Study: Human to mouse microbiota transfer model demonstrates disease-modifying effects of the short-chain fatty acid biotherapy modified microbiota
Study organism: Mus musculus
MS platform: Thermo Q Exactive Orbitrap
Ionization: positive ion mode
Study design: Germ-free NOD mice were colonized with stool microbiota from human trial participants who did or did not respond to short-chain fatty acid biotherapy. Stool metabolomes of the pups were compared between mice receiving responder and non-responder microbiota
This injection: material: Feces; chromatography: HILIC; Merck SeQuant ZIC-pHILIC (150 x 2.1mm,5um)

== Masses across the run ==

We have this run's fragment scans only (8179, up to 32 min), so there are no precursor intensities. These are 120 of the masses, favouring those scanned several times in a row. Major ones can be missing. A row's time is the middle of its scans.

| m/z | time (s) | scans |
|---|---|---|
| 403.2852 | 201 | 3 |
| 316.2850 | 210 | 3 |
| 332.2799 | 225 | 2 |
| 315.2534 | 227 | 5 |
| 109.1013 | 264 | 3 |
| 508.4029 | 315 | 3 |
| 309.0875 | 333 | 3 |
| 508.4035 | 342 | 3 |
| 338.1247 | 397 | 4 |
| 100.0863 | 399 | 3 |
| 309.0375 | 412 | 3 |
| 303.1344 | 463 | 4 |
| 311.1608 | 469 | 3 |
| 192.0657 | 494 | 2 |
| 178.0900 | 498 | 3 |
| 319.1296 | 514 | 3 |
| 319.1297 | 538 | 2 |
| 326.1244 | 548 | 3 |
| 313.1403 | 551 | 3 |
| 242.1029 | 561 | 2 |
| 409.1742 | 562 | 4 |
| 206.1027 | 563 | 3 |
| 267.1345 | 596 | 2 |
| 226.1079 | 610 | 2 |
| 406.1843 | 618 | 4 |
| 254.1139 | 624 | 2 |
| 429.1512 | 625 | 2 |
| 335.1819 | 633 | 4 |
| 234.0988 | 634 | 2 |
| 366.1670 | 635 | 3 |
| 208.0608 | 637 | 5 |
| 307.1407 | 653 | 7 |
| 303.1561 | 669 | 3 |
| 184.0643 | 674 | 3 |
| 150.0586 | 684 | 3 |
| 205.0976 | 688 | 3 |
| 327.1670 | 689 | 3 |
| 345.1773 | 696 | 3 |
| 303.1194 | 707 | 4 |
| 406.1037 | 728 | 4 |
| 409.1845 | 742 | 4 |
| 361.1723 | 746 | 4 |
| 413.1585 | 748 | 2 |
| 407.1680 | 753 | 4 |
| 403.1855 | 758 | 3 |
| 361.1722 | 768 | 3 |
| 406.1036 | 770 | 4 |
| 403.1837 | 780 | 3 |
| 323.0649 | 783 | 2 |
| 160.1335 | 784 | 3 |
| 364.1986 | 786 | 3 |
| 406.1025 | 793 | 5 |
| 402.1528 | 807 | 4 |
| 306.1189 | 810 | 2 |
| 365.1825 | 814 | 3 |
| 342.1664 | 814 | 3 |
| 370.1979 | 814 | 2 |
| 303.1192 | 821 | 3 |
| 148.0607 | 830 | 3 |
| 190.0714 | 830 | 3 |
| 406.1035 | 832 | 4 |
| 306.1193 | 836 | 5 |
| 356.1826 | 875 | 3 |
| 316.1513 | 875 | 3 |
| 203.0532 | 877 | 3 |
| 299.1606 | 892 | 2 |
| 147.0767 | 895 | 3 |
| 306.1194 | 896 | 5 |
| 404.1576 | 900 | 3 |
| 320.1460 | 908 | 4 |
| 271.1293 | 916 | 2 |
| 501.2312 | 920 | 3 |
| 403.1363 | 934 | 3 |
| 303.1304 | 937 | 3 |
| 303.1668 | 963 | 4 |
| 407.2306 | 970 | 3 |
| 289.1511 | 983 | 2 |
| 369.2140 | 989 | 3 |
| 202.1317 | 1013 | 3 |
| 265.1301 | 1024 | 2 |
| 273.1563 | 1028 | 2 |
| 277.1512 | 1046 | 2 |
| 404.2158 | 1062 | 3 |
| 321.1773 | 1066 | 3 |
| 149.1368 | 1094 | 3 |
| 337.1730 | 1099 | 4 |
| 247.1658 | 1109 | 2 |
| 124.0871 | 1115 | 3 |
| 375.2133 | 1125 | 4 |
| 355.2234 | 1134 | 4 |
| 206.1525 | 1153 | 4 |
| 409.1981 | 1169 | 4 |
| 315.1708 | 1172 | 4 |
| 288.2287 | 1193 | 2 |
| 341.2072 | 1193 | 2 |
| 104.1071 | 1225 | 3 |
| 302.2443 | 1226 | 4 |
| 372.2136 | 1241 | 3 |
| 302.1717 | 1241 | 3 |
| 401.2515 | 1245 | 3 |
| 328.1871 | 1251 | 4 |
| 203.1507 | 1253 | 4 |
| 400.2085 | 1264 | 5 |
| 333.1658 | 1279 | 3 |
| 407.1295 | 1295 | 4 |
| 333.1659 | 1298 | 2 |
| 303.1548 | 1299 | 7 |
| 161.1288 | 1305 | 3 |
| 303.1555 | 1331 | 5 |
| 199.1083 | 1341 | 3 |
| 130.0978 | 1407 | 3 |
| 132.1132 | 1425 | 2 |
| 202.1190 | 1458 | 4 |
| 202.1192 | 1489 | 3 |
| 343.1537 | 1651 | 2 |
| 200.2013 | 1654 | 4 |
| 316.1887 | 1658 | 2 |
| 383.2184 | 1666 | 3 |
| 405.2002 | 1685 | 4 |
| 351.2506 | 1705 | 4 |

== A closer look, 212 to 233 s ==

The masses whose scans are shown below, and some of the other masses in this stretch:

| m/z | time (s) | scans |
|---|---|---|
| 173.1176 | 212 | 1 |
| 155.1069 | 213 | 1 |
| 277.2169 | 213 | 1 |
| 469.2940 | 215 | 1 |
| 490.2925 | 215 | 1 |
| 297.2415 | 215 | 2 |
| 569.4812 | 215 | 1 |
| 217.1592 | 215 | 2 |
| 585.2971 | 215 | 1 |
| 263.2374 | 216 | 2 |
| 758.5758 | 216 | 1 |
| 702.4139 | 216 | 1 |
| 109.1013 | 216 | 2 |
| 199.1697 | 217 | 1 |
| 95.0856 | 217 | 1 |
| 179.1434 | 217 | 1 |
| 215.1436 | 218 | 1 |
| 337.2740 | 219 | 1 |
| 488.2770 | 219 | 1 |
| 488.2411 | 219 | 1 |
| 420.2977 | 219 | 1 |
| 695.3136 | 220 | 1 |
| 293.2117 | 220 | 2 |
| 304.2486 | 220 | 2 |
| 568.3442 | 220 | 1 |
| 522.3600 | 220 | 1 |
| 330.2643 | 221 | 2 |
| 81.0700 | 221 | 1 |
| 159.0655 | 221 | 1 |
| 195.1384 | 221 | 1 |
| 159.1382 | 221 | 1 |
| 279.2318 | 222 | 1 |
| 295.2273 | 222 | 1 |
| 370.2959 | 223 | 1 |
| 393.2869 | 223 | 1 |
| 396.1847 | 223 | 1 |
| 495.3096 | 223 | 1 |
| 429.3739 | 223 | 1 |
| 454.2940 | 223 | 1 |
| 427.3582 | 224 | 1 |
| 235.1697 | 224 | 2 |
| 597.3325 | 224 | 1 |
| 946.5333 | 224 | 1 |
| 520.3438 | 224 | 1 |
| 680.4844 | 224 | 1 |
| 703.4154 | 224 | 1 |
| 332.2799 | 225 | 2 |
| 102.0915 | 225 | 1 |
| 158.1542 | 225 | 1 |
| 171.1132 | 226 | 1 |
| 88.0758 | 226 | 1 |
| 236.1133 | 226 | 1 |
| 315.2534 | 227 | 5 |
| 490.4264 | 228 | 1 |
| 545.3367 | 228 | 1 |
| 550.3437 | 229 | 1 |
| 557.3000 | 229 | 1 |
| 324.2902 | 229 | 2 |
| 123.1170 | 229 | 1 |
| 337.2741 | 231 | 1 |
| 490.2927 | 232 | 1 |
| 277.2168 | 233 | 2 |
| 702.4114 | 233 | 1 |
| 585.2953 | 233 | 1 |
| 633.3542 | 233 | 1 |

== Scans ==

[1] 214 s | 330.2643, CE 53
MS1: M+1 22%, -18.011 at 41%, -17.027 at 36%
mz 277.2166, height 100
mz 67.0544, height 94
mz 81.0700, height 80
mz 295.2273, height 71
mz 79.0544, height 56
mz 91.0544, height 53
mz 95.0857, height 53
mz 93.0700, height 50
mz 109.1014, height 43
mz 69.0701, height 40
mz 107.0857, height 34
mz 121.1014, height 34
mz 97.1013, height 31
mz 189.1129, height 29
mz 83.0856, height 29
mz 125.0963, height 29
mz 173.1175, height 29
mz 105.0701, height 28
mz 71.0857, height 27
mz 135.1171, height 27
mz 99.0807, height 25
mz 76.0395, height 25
The ion is C18H36NO4+.
Peak assignments: 67.0544: C5H7+; 69.0701: C5H9+; 71.0857: C5H11+; 79.0544: C6H7+; 81.0700: C6H9+; 83.0856: C6H11+; 91.0544: C7H7+; 93.0700: C7H9+; 95.0857: C7H11+; 97.1013: C7H13+; 99.0807: C6H11O+; 105.0701: C8H9+; 107.0857: C8H11+; 109.1014: C8H13+; 121.1014: C9H13+; 125.0963: C8H13O+; 135.1171: C10H15+; 173.1175: C9H17O3+; 189.1129: C9H17O4+; 277.2166: C18H29O2+ (loss of 2 H2O + NH3); 295.2273: C18H31O3+ (loss of H2O + NH3)

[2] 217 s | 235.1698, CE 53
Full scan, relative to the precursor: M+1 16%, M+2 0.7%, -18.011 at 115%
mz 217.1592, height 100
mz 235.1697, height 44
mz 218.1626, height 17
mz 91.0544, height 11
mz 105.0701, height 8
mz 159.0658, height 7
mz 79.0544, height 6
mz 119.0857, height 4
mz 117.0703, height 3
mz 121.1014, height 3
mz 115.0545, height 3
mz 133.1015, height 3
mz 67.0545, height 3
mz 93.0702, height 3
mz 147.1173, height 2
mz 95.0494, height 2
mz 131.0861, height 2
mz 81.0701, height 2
The ion is C15H23O2+.
Peak assignments: 79.0544: C6H7+; 91.0544: C7H7+; 105.0701: C8H9+; 119.0857: C9H11+; 217.1592: C15H21O+ (loss of H2O); 235.1697: precursor

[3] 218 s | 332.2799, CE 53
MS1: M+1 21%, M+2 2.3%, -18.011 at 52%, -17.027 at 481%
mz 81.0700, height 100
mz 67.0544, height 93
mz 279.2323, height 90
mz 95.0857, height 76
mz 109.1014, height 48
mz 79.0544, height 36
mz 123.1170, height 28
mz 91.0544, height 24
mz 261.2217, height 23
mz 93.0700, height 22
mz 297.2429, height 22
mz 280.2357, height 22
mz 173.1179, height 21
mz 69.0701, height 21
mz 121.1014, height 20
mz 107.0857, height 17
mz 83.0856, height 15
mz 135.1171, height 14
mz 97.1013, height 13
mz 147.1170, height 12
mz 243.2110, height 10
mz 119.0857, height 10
C18H38NO4+; most likely C18H34O4 as [M+NH4]+. No structure assigned.
Peak assignments: 67.0544: C5H7+; 69.0701: C5H9+; 79.0544: C6H7+; 81.0700: C6H9+; 83.0856: C6H11+; 91.0544: C7H7+; 93.0700: C7H9+; 95.0857: C7H11+; 97.1013: C7H13+; 107.0857: C8H11+; 109.1014: C8H13+; 119.0857: C9H11+; 121.1014: C9H13+; 123.1170: C9H15+; 135.1171: C10H15+; 147.1170: C11H15+; 173.1179: C9H17O3+; 243.2110: C18H27+; 261.2217: C18H29O+; 279.2323: C18H31O2+ (loss of 2 H2O + NH3); 297.2429: C18H33O3+ (loss of H2O + NH3)

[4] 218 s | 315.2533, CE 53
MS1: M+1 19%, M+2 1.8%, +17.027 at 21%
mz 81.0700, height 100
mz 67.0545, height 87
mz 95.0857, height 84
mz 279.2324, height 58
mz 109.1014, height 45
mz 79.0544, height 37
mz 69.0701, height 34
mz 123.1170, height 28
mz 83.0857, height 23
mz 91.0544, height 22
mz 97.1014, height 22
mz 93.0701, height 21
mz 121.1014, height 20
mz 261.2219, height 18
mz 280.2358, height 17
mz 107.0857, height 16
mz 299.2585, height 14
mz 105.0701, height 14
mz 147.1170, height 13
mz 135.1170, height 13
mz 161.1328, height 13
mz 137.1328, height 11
Comes out with scan 3, and the two masses fit one molecule, C18H34O4, as [M+NH4]+ there and [M+H]+ here. So this ion is probably C18H35O4+.
Peak assignments: 67.0545: C5H7+; 69.0701: C5H9+; 79.0544: C6H7+; 81.0700: C6H9+; 83.0857: C6H11+; 91.0544: C7H7+; 93.0701: C7H9+; 95.0857: C7H11+; 97.1014: C7H13+; 105.0701: C8H9+; 107.0857: C8H11+; 109.1014: C8H13+; 121.1014: C9H13+; 123.1170: C9H15+; 135.1170: C10H15+; 137.1328: C10H17+; 147.1170: C11H15+; 161.1328: C12H17+; 261.2219: C18H29O+ (loss of 3 H2O); 279.2324: C18H31O2+ (loss of 2 H2O)
Structure candidates for C18H34O4 [M+H]+, most likely first: 0.10 18-hydroxy-(9,10)-epoxy-octadecanoate, O=C(O)CCCCCCCC1OC1CCCCCCCCO; 0.90 not listed

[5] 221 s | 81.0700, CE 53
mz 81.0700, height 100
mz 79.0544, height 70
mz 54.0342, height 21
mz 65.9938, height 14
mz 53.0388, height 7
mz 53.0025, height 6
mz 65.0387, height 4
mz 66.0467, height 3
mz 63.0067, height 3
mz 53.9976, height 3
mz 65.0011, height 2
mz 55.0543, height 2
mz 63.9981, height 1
The ion is C6H9+. Possibly formed in the source. The spectrum may be mixed.

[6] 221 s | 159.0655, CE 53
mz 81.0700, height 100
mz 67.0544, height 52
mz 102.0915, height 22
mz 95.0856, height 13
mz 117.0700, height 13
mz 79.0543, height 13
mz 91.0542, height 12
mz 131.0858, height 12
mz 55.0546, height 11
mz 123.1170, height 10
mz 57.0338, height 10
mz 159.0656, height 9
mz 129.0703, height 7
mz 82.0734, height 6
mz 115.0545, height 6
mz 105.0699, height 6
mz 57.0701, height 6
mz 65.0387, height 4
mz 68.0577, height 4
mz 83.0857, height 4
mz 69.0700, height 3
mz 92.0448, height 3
Ion formula probably C7H11O4+. The spectrum may be mixed.
Peak assignments: 55.0546: C4H7+; 57.0338: C3H5O+; 57.0701: C4H9+; 67.0544: C5H7+ (loss of C2H4O4); 79.0543: C6H7+ (loss of CH4O4); 81.0700: C6H9+ (loss of CH2O4); 159.0656: precursor

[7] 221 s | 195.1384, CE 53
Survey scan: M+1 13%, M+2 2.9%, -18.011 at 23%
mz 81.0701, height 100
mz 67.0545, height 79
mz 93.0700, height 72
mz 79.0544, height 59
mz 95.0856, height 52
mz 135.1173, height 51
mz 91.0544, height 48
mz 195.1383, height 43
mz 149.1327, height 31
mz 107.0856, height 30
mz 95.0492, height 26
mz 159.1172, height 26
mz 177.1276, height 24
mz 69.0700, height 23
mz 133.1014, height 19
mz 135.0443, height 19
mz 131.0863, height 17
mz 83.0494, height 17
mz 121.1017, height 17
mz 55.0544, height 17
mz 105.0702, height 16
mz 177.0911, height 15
The ion is C12H19O2+.
Peak assignments: 55.0544: C4H7+; 67.0545: C5H7+; 69.0700: C5H9+; 79.0544: C6H7+; 81.0701: C6H9+; 83.0494: C5H7O+; 91.0544: C7H7+; 93.0700: C7H9+; 95.0492: C6H7O+; 95.0856: C7H11+; 105.0702: C8H9+ (loss of C4H10O2); 107.0856: C8H11+ (loss of C4H8O2); 121.1017: C9H13+ (loss of C3H6O2); 131.0863: C10H11+; 133.1014: C10H13+ (loss of C2H6O2); 135.1173: C10H15+ (loss of C2H4O2); 149.1327: C11H17+ (loss of CH2O2); 159.1172: C12H15+ (loss of 2 H2O); 177.1276: C12H17O+ (loss of H2O); 195.1383: precursor

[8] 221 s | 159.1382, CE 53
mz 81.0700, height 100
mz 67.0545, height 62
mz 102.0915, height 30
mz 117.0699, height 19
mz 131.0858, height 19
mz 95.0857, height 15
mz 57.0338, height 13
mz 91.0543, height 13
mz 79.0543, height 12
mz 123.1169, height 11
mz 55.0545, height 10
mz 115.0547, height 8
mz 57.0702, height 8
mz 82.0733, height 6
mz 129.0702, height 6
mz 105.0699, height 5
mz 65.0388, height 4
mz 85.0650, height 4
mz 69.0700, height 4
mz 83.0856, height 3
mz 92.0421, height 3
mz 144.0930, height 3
C9H19O2+; most likely C9H18O2 as [M+H]+. No structure assigned.
Peak assignments: 55.0545: C4H7+; 57.0338: C3H5O+; 57.0702: C4H9+; 65.0388: C5H5+; 67.0545: C5H7+; 79.0543: C6H7+; 81.0700: C6H9+; 85.0650: C5H9O+ (loss of C4H10O); 95.0857: C7H11+; 123.1169: C9H15+ (loss of 2 H2O)
Structure candidates for C9H18O2 [M+H]+, most likely first: 0.11 9-hydroxynonan-2-one, CC(=O)CCCCCCCO; 0.04 2-cyclohexylpropane-1,3-diol, OCC(CO)C1CCCCC1; 0.85 not listed

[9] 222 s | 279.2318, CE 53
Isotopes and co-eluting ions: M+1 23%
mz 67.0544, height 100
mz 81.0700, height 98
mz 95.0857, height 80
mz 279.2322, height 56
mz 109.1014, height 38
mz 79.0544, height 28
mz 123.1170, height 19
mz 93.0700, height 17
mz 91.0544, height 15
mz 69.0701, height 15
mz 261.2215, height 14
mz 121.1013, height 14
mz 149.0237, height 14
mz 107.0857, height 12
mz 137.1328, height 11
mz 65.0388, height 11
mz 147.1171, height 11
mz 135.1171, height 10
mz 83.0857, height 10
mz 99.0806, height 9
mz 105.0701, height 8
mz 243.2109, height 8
The ion is C18H31O2+. Possibly formed in the source.
Peak assignments: 65.0388: C5H5+; 67.0544: C5H7+; 69.0701: C5H9+; 79.0544: C6H7+; 81.0700: C6H9+; 83.0857: C6H11+; 91.0544: C7H7+; 93.0700: C7H9+; 95.0857: C7H11+; 99.0806: C6H11O+; 105.0701: C8H9+; 107.0857: C8H11+; 109.1014: C8H13+; 121.1013: C9H13+; 123.1170: C9H15+; 135.1171: C10H15+; 137.1328: C10H17+; 147.1171: C11H15+; 243.2109: C18H27+ (loss of 2 H2O); 261.2215: C18H29O+ (loss of H2O); 279.2322: precursor

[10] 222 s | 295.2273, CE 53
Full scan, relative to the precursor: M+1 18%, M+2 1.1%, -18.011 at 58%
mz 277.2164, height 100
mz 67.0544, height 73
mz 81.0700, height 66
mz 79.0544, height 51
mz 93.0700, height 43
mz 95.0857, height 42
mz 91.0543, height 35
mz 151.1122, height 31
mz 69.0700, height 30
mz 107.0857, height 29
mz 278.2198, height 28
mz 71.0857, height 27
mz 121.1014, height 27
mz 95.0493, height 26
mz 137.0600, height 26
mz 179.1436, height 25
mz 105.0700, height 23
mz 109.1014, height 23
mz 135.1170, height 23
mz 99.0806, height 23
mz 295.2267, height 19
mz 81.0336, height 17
The ion is C18H31O3+.
Peak assignments: 67.0544: C5H7+; 69.0700: C5H9+; 71.0857: C5H11+; 79.0544: C6H7+; 81.0336: C5H5O+; 81.0700: C6H9+; 91.0543: C7H7+; 93.0700: C7H9+; 95.0493: C6H7O+; 95.0857: C7H11+; 99.0806: C6H11O+; 105.0700: C8H9+; 107.0857: C8H11+; 109.1014: C8H13+; 121.1014: C9H13+; 135.1170: C10H15+; 137.0600: C8H9O2+; 151.1122: C10H15O+; 179.1436: C12H19O+; 277.2164: C18H29O2+ (loss of H2O); 295.2267: precursor

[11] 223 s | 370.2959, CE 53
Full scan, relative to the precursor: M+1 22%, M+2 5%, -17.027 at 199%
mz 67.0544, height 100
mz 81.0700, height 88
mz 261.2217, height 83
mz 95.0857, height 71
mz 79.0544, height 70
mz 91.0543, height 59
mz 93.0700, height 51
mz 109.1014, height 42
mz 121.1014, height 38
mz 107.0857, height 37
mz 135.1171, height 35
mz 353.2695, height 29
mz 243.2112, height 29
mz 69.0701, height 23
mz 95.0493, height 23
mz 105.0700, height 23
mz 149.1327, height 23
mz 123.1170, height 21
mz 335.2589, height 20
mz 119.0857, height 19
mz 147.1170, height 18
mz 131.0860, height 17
Probably MG 18:3, C21H36O4, as [M+NH4]+.
Peak assignments: 67.0544: C5H7+; 69.0701: C5H9+; 79.0544: C6H7+; 81.0700: C6H9+; 91.0543: C7H7+; 93.0700: C7H9+; 95.0493: C6H7O+; 95.0857: C7H11+; 105.0700: C8H9+; 107.0857: C8H11+; 109.1014: C8H13+; 119.0857: C9H11+; 121.1014: C9H13+; 123.1170: C9H15+; 131.0860: C10H11+; 135.1171: C10H15+; 147.1170: C11H15+; 149.1327: C11H17+; 243.2112: C18H27+; 261.2217: C18H29O+; 335.2589: C21H35O3+ (loss of H2O + NH3); 353.2695: C21H37O4+ (loss of NH3)

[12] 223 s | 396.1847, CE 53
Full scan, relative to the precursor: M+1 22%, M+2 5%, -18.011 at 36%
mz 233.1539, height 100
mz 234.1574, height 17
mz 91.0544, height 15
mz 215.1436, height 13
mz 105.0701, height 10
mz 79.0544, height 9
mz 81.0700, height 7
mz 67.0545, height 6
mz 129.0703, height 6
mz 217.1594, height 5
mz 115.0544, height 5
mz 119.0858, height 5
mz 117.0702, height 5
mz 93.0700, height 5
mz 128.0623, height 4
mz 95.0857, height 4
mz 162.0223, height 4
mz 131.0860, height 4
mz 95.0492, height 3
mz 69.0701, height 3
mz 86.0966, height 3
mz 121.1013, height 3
Ion formula probably C20H30NO5S+.
Peak assignments: 67.0545: C5H7+; 79.0544: C6H7+; 81.0700: C6H9+; 91.0544: C7H7+; 93.0700: C7H9+; 95.0857: C7H11+; 105.0701: C8H9+; 115.0544: C9H7+; 117.0702: C9H9+; 119.0858: C9H11+; 129.0703: C10H9+; 215.1436: C15H19O+; 217.1594: C15H21O+; 233.1539: C15H21O2+

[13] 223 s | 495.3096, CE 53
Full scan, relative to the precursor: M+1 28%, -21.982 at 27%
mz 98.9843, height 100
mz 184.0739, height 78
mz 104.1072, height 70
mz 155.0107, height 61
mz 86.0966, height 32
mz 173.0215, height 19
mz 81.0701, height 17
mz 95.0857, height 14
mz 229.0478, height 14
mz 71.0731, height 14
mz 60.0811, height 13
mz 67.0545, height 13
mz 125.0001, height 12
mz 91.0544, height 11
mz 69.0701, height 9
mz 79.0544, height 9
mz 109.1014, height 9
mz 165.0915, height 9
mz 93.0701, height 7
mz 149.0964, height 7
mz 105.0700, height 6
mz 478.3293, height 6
Small ions: 165.0915 C10H13O2+, 149.0964 C10H13O+, 109.1014 C8H13+, 105.0700 C8H9+, 104.1072 C5H14NO+, 95.0857 C7H11+, 93.0701 C7H9+, 91.0544 C7H7+, 86.0966 C5H12N+, 81.0701 C6H9+, 79.0544 C6H7+, 69.0701 C5H9+, 67.0545 C5H7+, 60.0811 C3H10N+.

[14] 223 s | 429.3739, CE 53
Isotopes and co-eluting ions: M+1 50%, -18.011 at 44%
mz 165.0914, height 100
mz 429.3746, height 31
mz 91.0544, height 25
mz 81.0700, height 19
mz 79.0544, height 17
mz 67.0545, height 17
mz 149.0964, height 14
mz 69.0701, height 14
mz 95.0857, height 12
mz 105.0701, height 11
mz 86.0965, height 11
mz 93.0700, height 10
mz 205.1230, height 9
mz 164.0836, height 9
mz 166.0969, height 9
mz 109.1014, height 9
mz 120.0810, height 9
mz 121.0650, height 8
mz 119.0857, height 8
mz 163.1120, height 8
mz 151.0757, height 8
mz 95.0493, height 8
Small ions: 165.0914 C10H13O2+, 163.1120 C11H15O+, 151.0757 C9H11O2+, 149.0964 C10H13O+, 121.0650 C8H9O+, 120.0810 C8H10N+, 119.0857 C9H11+, 109.1014 C8H13+, 105.0701 C8H9+, 95.0857 C7H11+, 95.0493 C6H7O+, 93.0700 C7H9+, 91.0544 C7H7+, 86.0965 C5H12N+, 81.0700 C6H9+, 79.0544 C6H7+, 69.0701 C5H9+, 67.0545 C5H7+.

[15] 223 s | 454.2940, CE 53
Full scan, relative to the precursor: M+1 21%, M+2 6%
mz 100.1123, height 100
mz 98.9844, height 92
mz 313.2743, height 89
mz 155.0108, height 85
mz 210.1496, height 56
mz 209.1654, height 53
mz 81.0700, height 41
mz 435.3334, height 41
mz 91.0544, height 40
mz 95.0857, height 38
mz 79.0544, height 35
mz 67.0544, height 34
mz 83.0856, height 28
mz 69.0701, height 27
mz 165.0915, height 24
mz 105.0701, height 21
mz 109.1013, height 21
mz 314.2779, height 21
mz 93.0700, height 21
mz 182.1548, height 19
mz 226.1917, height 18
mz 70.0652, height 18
Lipid: LPE 16:0 (C21H44NO7P, [M+H]+). Branching and the place of the chain on the backbone are not determined.
Peak assignments: 67.0544: C5H7+; 69.0701: C5H9+; 70.0652: C4H8N+; 79.0544: C6H7+; 81.0700: C6H9+; 83.0856: C6H11+; 91.0544: C7H7+; 93.0700: C7H9+; 95.0857: C7H11+; 98.9844: H4O4P+; 100.1123: C6H14N+; 105.0701: C8H9+; 109.1013: C8H13+; 155.0108: C3H8O5P+; 165.0915: C10H13O2+; 182.1548: C11H20NO+; 210.1496: C12H20NO2+; 313.2743: C19H37O3+

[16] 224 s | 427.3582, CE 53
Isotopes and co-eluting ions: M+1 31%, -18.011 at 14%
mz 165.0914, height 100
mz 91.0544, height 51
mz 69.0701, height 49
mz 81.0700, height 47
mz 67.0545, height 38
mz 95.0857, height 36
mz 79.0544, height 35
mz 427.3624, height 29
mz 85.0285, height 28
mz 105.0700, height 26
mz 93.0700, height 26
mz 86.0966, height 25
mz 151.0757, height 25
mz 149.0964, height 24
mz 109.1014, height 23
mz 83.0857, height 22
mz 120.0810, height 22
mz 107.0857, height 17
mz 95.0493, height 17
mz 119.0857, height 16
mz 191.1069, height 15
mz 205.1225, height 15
Small ions: 165.0914 C10H13O2+, 151.0757 C9H11O2+, 149.0964 C10H13O+, 120.0810 C8H10N+, 119.0857 C9H11+, 109.1014 C8H13+, 107.0857 C8H11+, 105.0700 C8H9+, 95.0857 C7H11+, 95.0493 C6H7O+, 93.0700 C7H9+, 91.0544 C7H7+, 86.0966 C5H12N+, 85.0285 C4H5O2+, 83.0857 C6H11+, 81.0700 C6H9+, 79.0544 C6H7+, 69.0701 C5H9+, 67.0545 C5H7+.

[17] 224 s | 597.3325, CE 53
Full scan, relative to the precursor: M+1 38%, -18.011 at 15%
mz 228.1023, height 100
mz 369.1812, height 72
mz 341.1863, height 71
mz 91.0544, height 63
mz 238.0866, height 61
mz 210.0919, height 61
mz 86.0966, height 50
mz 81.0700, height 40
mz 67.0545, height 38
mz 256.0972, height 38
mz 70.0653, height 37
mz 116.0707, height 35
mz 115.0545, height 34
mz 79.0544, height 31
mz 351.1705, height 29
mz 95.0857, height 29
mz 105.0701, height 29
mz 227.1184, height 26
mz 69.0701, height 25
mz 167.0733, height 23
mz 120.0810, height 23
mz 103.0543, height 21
Formula candidates: C37H45N2O5+, score 0.11. Small ions: 120.0810 C8H10N+, 116.0707 C5H10NO2+, 115.0545 C9H7+, 105.0701 C8H9+, 103.0543 C8H7+, 95.0857 C7H11+, 91.0544 C7H7+, 86.0966 C5H12N+, 81.0700 C6H9+, 79.0544 C6H7+, 70.0653 C4H8N+, 69.0701 C5H9+, 67.0545 C5H7+.

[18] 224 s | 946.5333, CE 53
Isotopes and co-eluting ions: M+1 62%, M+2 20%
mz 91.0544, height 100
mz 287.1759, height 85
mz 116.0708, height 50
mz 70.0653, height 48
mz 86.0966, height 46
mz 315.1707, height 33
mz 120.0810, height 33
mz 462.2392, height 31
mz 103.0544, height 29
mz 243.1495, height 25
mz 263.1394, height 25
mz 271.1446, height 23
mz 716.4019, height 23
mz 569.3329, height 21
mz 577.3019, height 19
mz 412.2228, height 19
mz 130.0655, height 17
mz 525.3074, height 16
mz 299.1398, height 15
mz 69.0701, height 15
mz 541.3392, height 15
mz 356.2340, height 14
Small ions: 130.0655 C9H8N+, 120.0810 C8H10N+, 116.0708 C5H10NO2+, 103.0544 C8H7+, 91.0544 C7H7+, 86.0966 C5H12N+, 70.0653 C4H8N+, 69.0701 C5H9+.

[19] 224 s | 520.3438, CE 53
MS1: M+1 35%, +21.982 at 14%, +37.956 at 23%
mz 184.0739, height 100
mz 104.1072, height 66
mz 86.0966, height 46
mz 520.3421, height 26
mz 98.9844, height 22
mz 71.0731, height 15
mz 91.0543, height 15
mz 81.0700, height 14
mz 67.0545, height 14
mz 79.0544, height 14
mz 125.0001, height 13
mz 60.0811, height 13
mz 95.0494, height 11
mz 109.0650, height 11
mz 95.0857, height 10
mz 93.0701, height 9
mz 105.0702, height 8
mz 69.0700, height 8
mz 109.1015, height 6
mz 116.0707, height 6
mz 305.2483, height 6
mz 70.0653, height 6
Formula candidates: C33H46NO4+, score 0.89. Assuming C33H46NO4+: assigned ions: 305.2483 C20H33O2+, 116.0707 C5H10NO2+, 109.1015 C8H13+, 109.0650 C7H9O+, 105.0702 C8H9+, 104.1072 C5H14NO+, 95.0857 C7H11+, 95.0494 C6H7O+, 93.0701 C7H9+, 91.0543 C7H7+, 86.0966 C5H12N+, 81.0700 C6H9+, 79.0544 C6H7+, 70.0653 C4H8N+, 69.0700 C5H9+, 67.0545 C5H7+, 60.0811 C3H10N+.

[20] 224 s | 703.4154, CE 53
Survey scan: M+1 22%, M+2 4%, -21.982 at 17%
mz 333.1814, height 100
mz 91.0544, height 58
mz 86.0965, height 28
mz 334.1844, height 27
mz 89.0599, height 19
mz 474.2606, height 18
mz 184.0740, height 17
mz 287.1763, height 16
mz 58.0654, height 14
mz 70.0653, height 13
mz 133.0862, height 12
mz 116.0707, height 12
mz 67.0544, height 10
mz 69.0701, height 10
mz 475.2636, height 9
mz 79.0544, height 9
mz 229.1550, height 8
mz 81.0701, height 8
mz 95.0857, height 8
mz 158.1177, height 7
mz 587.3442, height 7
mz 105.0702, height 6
Ion formula probably C34H55N8O8+. This spectrum alone may not be enough to confirm it.
Peak assignments: 58.0654: C3H8N+; 67.0544: C5H7+; 69.0701: C5H9+; 70.0653: C4H8N+; 79.0544: C6H7+; 81.0701: C6H9+; 86.0965: C5H12N+; 91.0544: C7H7+; 95.0857: C7H11+; 105.0702: C8H9+; 116.0707: C5H10NO2+; 158.1177: C8H16NO2+; 229.1550: C11H21N2O3+; 287.1763: C17H23N2O2+; 333.1814: C18H25N2O4+; 474.2606: C25H36N3O6+; 475.2636: C18H35N8O7+

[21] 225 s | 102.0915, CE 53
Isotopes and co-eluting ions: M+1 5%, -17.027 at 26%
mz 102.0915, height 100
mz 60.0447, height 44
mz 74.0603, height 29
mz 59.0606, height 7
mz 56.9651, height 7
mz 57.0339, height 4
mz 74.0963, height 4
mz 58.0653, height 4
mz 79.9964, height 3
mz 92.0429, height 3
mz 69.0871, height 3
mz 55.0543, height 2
The ion is C5H12NO+.
Peak assignments: 55.0543: C4H7+ (loss of CH5NO); 57.0339: C3H5O+ (loss of C2H7N); 58.0653: C3H8N+ (loss of C2H4O); 60.0447: C2H6NO+ (loss of C3H6); 74.0603: C3H8NO+ (loss of C2H4); 74.0963: C4H12N+ (loss of CO); 102.0915: precursor

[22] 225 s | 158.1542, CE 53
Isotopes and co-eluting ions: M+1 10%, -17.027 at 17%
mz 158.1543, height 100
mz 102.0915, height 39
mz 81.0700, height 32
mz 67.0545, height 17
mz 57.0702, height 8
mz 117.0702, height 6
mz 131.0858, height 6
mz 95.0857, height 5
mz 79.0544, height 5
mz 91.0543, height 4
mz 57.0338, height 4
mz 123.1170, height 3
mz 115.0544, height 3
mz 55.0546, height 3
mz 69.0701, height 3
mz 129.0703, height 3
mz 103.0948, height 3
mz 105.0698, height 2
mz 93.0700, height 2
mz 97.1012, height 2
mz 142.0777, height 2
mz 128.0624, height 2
The ion is C9H20NO+.
Peak assignments: 55.0546: C4H7+; 57.0338: C3H5O+; 57.0702: C4H9+; 67.0545: C5H7+; 69.0701: C5H9+ (loss of C4H11NO); 79.0544: C6H7+; 81.0700: C6H9+; 95.0857: C7H11+; 97.1012: C7H13+ (loss of C2H7NO); 102.0915: C5H12NO+ (loss of C4H8); 123.1170: C9H15+ (loss of H2O + NH3); 158.1543: precursor

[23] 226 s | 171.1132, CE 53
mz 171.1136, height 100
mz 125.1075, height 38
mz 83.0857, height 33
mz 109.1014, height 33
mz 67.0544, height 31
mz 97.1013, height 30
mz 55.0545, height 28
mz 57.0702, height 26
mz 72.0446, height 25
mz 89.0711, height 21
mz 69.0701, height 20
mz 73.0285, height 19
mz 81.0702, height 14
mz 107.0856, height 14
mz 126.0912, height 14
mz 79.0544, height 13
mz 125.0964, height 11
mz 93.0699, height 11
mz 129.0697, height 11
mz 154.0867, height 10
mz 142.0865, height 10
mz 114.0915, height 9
C8H15N2O2+; most likely C8H14N2O2 as [M+H]+. No structure assigned. The spectrum may be mixed.
Peak assignments: 55.0545: C4H7+; 57.0702: C4H9+; 67.0544: C5H7+; 69.0701: C5H9+; 72.0446: C3H6NO+ (loss of C5H9NO); 73.0285: C3H5O2+ (loss of C5H10N2); 79.0544: C6H7+ (loss of C2H8N2O2); 81.0702: C6H9+ (loss of C2H6N2O2); 83.0857: C6H11+ (loss of C2H4N2O2); 89.0711: C3H9N2O+ (loss of C5H6O); 93.0699: C7H9+ (loss of CH6N2O2); 97.1013: C7H13+ (loss of CH2N2O2); 114.0915: C6H12NO+ (loss of C2H3NO); 125.1075: C7H13N2+ (loss of CH2O2); 126.0912: C7H12NO+ (loss of CH3NO); 142.0865: C7H12NO2+ (loss of CH3N); 154.0867: C8H12NO2+ (loss of NH3); 171.1136: precursor

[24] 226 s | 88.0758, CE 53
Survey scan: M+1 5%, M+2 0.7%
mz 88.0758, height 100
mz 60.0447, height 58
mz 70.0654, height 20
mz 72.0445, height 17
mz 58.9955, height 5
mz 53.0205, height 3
C4H10NO+; most likely C4H9NO as [M+H]+. No structure assigned.
Peak assignments: 60.0447: C2H6NO+ (loss of C2H4); 70.0654: C4H8N+ (loss of H2O); 72.0445: C3H6NO+ (loss of CH4); 88.0758: precursor

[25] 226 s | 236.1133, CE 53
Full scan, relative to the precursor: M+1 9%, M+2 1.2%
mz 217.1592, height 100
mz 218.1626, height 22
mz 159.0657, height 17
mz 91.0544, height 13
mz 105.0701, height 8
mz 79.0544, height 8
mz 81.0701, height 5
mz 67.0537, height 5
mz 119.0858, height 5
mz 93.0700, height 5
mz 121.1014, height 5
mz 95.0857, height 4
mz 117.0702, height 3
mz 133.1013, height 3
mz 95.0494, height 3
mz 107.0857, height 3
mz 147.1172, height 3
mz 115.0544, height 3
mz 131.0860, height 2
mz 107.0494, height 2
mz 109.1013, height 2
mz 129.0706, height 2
Small ions: 159.0657 C7H11O4+.

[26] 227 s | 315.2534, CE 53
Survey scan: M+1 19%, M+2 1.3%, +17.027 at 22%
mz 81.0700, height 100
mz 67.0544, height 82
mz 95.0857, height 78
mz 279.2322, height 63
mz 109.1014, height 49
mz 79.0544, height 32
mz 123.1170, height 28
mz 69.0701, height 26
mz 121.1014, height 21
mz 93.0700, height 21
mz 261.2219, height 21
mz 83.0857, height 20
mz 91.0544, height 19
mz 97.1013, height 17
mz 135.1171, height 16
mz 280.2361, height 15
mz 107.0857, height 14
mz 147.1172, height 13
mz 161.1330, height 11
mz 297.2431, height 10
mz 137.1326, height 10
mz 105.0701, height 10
Appears at about the same time as scan 3, and the two masses fit one molecule, C18H34O4, as [M+NH4]+ there and [M+H]+ here. That would make the ion C18H35O4+.
Peak assignments: 67.0544: C5H7+; 69.0701: C5H9+; 79.0544: C6H7+; 81.0700: C6H9+; 83.0857: C6H11+; 91.0544: C7H7+; 93.0700: C7H9+; 95.0857: C7H11+; 97.1013: C7H13+; 105.0701: C8H9+; 107.0857: C8H11+; 109.1014: C8H13+; 121.1014: C9H13+; 123.1170: C9H15+; 135.1171: C10H15+; 137.1326: C10H17+; 147.1172: C11H15+; 161.1330: C12H17+; 261.2219: C18H29O+ (loss of 3 H2O); 279.2322: C18H31O2+ (loss of 2 H2O); 297.2431: C18H33O3+ (loss of H2O)

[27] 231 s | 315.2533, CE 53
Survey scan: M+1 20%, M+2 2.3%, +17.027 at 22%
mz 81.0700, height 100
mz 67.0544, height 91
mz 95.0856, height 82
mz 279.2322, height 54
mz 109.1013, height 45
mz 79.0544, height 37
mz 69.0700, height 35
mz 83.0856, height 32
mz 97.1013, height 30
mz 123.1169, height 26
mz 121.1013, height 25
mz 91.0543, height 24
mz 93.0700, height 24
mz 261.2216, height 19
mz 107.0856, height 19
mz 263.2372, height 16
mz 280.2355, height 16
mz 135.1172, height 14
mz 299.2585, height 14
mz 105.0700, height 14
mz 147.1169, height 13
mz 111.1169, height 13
This mass peaks at the same time as that of scan 3, and together they fit one molecule, C18H34O4, as [M+NH4]+ there and [M+H]+ here. Tentatively the lipid FA 18:1;O2 (C18H34O4, [M+H]+).
Peak assignments: 67.0544: C5H7+; 69.0700: C5H9+; 79.0544: C6H7+; 81.0700: C6H9+; 83.0856: C6H11+; 91.0543: C7H7+; 93.0700: C7H9+; 95.0856: C7H11+; 97.1013: C7H13+; 105.0700: C8H9+; 107.0856: C8H11+; 109.1013: C8H13+; 111.1169: C8H15+; 121.1013: C9H13+; 123.1169: C9H15+; 135.1172: C10H15+; 147.1169: C11H15+; 261.2216: C18H29O+ (loss of 3 H2O); 279.2322: C18H31O2+ (loss of 2 H2O)

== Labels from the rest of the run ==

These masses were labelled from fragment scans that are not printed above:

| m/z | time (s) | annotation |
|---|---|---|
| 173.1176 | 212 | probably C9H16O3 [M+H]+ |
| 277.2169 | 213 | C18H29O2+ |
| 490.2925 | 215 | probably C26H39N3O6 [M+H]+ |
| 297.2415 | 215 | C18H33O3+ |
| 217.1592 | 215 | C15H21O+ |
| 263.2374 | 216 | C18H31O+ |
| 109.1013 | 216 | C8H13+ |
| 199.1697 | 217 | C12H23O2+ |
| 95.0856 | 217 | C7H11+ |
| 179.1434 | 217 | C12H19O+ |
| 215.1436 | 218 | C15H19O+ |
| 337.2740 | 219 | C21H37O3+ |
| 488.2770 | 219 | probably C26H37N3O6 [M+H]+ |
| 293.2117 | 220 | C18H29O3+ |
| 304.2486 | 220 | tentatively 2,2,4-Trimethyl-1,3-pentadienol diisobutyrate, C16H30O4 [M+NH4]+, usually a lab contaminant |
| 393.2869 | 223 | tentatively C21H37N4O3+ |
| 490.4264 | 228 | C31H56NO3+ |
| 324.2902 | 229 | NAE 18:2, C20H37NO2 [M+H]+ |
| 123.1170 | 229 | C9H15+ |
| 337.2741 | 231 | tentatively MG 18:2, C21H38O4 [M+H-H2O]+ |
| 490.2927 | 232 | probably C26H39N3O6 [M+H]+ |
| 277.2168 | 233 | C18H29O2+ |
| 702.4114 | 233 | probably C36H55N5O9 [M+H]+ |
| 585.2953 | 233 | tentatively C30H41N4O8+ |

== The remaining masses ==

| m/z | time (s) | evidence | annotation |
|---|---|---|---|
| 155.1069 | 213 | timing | probably [M+H-H2O]+ of the molecule that gives 173.1176 (C9H16O3) |
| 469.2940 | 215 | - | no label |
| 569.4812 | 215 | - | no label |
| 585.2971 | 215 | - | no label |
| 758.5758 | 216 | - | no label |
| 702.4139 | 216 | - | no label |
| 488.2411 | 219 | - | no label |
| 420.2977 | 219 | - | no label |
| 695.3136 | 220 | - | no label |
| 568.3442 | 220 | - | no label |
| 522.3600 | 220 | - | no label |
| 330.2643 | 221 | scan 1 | C18H36NO4+ |
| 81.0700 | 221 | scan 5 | probably C6H9+ (the spectrum may be mixed) |
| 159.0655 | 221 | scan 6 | tentatively C7H11O4+ (the spectrum may be mixed) |
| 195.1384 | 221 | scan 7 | C12H19O2+ |
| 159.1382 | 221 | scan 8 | probably C9H18O2 [M+H]+ |
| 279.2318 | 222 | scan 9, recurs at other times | C18H31O2+ (perhaps background, or a peak's tail) |
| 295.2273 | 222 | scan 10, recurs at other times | C18H31O3+ (perhaps background, or a peak's tail) |
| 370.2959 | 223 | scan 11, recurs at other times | likely MG 18:3, C21H36O4 [M+NH4]+ (perhaps background, or a peak's tail) |
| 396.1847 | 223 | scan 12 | tentatively C20H30NO5S+ |
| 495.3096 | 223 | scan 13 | no label |
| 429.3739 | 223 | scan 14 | no label |
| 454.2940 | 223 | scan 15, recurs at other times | LPE 16:0, C21H44NO7P [M+H]+ (perhaps background, or a peak's tail) |
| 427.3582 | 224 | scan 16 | no label |
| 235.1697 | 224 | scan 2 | C15H23O2+ |
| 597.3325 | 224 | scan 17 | no label |
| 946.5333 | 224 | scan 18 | no label |
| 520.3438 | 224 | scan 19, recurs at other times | no label (perhaps background, or a peak's tail) |
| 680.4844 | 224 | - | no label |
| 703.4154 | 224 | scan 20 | tentatively C34H55N8O8+ |
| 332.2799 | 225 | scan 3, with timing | probably [M+NH4]+ of the molecule that gives 315.2534 (tentatively FA 18:1;O2) |
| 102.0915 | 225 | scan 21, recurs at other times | C5H12NO+ (perhaps background, or a peak's tail) |
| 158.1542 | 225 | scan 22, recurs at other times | C9H20NO+ (perhaps background, or a peak's tail) |
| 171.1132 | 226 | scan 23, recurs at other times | probably C8H14N2O2 [M+H]+ (the spectrum may be mixed) (perhaps background, or a peak's tail) |
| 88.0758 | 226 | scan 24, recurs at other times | probably C4H9NO [M+H]+ (perhaps background, or a peak's tail) |
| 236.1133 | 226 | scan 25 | no label |
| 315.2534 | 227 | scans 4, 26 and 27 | tentatively FA 18:1;O2, C18H34O4 [M+H]+ |
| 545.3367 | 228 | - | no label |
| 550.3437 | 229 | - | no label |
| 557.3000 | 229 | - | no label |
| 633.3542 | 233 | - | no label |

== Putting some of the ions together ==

- At 212 s, 2 masses probably come from one molecule, C9H16O3: 173.1176 [M+H]+ and 155.1069 [M+H-H2O]+.
- At 227 s, 2 masses probably come from one molecule, tentatively FA 18:1;O2 (C18H34O4): 315.2534 [M+H]+ and 332.2799 [M+NH4]+.